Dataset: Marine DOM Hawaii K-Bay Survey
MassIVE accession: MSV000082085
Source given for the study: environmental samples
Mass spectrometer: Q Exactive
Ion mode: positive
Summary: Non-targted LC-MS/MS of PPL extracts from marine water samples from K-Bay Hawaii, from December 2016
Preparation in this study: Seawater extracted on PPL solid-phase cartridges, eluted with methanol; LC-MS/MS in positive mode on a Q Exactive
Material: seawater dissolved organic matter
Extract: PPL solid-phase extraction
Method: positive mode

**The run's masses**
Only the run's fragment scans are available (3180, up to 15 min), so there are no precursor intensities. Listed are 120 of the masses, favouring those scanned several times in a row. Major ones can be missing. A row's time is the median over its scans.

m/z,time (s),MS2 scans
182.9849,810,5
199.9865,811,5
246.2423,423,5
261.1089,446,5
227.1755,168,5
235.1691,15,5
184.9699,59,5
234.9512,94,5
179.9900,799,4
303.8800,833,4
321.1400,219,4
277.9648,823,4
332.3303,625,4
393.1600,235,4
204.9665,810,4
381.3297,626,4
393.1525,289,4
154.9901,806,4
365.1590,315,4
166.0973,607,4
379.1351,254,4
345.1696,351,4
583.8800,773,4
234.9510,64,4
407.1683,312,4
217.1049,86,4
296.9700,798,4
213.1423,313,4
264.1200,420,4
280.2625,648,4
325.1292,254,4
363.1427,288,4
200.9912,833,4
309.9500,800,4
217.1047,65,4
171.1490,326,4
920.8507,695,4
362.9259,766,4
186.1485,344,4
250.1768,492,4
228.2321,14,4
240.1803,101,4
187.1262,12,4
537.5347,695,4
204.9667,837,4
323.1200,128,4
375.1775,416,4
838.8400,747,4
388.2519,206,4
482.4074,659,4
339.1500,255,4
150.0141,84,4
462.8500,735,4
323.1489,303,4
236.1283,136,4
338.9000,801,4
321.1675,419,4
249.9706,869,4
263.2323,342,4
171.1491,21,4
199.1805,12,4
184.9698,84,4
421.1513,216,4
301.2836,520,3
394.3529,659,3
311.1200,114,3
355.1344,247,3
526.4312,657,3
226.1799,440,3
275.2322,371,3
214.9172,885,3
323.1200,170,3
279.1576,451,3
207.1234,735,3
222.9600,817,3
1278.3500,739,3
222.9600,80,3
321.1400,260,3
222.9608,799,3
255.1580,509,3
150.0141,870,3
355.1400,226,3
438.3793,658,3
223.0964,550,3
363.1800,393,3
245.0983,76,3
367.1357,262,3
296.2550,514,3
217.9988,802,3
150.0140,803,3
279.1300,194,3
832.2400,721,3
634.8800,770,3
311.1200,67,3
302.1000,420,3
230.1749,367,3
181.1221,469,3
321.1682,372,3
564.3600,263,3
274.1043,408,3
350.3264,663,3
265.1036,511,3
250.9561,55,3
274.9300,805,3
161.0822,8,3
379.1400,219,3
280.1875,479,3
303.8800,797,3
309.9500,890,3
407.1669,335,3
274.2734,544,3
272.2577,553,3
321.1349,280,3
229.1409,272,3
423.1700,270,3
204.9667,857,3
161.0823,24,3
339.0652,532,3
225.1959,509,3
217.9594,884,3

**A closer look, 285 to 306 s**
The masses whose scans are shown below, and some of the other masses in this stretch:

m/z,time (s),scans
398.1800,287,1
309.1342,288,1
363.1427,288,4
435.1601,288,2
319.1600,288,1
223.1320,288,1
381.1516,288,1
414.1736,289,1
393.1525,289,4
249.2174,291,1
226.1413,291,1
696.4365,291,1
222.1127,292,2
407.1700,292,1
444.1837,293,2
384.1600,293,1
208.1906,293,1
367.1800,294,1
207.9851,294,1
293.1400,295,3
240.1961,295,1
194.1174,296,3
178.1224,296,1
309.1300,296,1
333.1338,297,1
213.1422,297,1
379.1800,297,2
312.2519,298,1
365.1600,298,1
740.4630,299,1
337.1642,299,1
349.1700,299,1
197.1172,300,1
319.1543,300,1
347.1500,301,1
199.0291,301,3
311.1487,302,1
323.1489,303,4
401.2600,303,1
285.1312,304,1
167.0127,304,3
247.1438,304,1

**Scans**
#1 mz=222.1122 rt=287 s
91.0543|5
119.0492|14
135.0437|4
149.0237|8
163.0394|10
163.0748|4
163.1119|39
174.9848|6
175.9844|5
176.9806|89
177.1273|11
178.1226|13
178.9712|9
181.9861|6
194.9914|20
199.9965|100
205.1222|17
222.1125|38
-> Mass differences fit CO2 to 178.1226, C3H9N to 163.0394. Ion formula probably C12H16NO3+. A better scan would help confirm this. Some main peaks are unassigned, so the spectrum may be mixed.

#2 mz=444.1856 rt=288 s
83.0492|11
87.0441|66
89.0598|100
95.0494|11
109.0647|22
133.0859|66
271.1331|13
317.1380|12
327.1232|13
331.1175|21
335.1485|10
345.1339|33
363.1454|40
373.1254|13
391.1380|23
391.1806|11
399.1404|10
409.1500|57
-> C20H30NO10+; most likely C20H26O10 as [M+NH4]+. No structure assigned. Confidence 0.93.

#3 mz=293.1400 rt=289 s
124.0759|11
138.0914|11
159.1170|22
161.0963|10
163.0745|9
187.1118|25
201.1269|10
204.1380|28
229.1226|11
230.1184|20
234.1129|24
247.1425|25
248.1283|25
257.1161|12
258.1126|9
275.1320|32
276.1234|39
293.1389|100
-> By mass alone: 159.1170 C12H15+, 138.0914 C8H12NO+, 124.0759 C7H10NO+.

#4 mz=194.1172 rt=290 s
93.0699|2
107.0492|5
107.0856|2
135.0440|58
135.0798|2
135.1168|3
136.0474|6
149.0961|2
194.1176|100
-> Composition C11H16NO2+; not identified further. Confidence 0.99.

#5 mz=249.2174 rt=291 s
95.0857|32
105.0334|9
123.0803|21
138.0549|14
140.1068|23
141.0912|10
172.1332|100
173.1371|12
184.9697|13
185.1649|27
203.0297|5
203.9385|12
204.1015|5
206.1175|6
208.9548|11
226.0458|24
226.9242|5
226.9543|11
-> Ranked ion formulas (unconfirmed): C12H29N2O3+ 0.10.

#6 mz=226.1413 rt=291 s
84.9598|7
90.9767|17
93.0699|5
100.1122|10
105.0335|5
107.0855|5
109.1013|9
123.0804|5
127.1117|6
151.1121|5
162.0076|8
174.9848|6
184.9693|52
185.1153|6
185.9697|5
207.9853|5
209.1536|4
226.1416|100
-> By mass alone: 127.1117 C8H15O+, 100.1122 C6H14N+.

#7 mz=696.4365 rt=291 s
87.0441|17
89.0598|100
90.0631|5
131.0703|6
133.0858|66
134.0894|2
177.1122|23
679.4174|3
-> Likely HO-PEG15-OH, OCCOCCOCCOCCOCCOCCOCCOCCOCCOCCOCCOCCOCCOCCOCCO (C30H62O16, [M+NH4]+). Confidence 0.89.
Structure candidates for C30H62O16 [M+NH4]+, most likely first:
  HO-PEG15-OH, OCCOCCOCCOCCOCCOCCOCCOCCOCCOCCOCCOCCOCCOCCOCCO, p=0.89
  none of these, p=0.11

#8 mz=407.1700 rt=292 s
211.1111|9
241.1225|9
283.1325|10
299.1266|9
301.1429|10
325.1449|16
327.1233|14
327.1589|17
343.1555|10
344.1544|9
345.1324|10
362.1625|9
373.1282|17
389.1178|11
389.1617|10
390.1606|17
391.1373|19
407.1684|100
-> Mass differences fit CH2O2 + H2O to 343.1555. Composition C21H27O8+; not identified further. A better scan would help confirm this. Confidence 0.91.

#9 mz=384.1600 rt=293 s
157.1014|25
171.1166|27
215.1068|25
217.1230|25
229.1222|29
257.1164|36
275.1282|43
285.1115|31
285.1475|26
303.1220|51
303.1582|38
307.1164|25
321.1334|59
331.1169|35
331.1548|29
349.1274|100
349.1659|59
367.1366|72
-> Reads as calcium adduct ion (CaC13H32N2O6S+). A better scan would help confirm this. Confidence 0.70.

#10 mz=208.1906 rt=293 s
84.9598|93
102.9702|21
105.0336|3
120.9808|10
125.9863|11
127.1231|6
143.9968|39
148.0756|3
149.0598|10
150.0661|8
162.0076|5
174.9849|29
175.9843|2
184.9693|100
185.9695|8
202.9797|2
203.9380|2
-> Reads as inorganic or metal-containing ion. A better scan would help confirm this. Confidence 0.78.

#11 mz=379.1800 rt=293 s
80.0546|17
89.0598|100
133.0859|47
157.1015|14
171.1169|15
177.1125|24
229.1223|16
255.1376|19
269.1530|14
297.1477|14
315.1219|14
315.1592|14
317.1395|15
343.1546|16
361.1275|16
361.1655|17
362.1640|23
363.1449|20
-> By mass alone: 171.1169 C13H15+, 157.1015 C12H13+, 133.0859 C6H13O3+, 89.0598 C4H9O2+.

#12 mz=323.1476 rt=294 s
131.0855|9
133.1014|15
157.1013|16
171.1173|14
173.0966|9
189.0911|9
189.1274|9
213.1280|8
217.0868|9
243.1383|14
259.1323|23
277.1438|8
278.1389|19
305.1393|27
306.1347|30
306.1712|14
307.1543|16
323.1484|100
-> Mass differences fit CH2O2 to 277.1438, CH2O2 + H2O to 259.1323. Ion formula probably C17H23O6+. Confidence 0.84.

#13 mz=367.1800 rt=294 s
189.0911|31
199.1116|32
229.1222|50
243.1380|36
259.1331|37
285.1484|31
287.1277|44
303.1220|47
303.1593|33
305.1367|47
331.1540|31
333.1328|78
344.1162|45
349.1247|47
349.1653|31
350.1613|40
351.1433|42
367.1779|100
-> No annotation.

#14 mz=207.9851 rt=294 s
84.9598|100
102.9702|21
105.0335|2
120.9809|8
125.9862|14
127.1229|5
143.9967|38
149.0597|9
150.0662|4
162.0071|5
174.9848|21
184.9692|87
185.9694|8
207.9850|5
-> Reads as inorganic or metal-containing ion. Confidence 0.80.

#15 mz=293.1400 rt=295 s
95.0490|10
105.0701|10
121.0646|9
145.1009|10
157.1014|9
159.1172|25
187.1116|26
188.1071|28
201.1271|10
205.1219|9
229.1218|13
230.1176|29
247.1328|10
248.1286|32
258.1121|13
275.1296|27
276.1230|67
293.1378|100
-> Mass differences fit H2O to 275.1296. C16H21O5+; most likely C16H20O5 as [M+H]+. No structure assigned.

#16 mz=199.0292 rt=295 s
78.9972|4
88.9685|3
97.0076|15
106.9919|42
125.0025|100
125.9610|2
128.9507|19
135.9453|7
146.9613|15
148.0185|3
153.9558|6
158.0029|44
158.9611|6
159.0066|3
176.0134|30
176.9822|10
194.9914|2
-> Reads as inorganic or metal-containing ion. A better scan would help confirm this. Confidence 0.78.

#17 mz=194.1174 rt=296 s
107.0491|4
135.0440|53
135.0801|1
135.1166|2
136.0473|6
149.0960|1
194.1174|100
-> Composition C11H16NO2+; not identified further. Confidence 0.99.

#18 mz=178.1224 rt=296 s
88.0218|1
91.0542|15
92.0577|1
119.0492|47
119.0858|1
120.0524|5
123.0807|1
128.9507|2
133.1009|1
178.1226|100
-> Composition C11H16NO+; not identified further. Confidence 1.00.

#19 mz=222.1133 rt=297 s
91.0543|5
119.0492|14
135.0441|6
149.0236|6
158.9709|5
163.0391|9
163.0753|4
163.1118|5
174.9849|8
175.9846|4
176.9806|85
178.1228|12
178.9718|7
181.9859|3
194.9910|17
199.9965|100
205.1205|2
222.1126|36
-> Mass differences fit CO2 to 178.1228. Ion formula probably C12H16NO3+. A better scan would help confirm this. Some main peaks are unassigned, so the spectrum may be mixed.

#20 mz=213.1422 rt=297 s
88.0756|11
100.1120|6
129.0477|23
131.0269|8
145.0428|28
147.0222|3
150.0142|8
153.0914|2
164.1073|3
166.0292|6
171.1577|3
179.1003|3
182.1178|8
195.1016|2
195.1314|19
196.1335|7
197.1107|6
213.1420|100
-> Mass differences fit H2O to 195.1314. By mass alone: 100.1120 C6H14N+.

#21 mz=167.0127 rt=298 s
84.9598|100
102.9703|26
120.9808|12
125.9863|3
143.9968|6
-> Reads as inorganic or metal-containing ion. Confidence 0.80.

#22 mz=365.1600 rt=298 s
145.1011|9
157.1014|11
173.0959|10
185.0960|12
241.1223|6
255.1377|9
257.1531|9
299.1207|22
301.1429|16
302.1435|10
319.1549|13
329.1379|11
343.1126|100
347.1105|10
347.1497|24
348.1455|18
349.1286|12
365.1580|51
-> Mass differences fit H2O to 347.1497, CH2O2 to 319.1549, C6H12O6 to 185.0960. Ion formula probably C19H25O7+.

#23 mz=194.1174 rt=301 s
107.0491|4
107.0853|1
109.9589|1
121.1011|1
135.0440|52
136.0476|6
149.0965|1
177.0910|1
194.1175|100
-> Composition C11H16NO2+; not identified further. Confidence 0.99.

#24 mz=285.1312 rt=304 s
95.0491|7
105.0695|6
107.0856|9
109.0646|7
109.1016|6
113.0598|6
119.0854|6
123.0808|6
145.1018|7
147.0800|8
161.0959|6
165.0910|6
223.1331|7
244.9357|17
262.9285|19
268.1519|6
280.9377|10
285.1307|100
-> By mass alone: 145.1018 C11H13+, 119.0854 C9H11+, 107.0856 C8H11+, 105.0695 C8H9+, 95.0491 C6H7O+.

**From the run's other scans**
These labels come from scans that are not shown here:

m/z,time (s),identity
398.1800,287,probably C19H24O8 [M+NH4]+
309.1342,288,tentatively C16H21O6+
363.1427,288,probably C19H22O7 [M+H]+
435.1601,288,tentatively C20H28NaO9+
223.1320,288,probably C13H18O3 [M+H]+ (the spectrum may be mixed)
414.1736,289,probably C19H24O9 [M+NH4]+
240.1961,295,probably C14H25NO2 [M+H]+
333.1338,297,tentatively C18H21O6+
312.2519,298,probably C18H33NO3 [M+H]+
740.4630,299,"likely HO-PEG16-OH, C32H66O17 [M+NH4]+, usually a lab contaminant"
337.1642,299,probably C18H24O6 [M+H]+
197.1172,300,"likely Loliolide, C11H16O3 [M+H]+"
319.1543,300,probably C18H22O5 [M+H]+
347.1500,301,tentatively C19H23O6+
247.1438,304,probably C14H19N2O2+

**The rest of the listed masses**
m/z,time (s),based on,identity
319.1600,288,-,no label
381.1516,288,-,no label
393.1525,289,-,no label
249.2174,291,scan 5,no label
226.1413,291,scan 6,no label
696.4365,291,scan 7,"likely HO-PEG15-OH, C30H62O16 [M+NH4]+, usually a lab contaminant"
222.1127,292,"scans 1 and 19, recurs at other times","tentatively C12H16NO3+ (the spectrum may be mixed) (perhaps background, or a peak's tail)"
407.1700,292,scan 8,probably C21H27O8+
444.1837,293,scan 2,probably C20H26O10 [M+NH4]+
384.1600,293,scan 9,probably a calcium adduct ion
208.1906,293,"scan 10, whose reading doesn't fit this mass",no label
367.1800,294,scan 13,no label
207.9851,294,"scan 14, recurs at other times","probably an inorganic or metal-containing ion (perhaps background, or a peak's tail)"
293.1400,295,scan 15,probably C16H20O5 [M+H]+
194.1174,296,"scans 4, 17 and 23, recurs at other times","C11H16NO2+ (perhaps background, or a peak's tail)"
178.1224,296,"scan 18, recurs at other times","C11H16NO+ (perhaps background, or a peak's tail)"
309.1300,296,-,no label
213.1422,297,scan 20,no label
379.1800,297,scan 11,no label
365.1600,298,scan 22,tentatively C19H25O7+
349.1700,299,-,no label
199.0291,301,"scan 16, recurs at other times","probably an inorganic or metal-containing ion (perhaps background, or a peak's tail)"
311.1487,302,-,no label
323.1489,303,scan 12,tentatively C17H23O6+
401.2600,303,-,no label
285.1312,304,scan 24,no label
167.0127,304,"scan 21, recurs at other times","probably an inorganic or metal-containing ion (perhaps background, or a peak's tail)"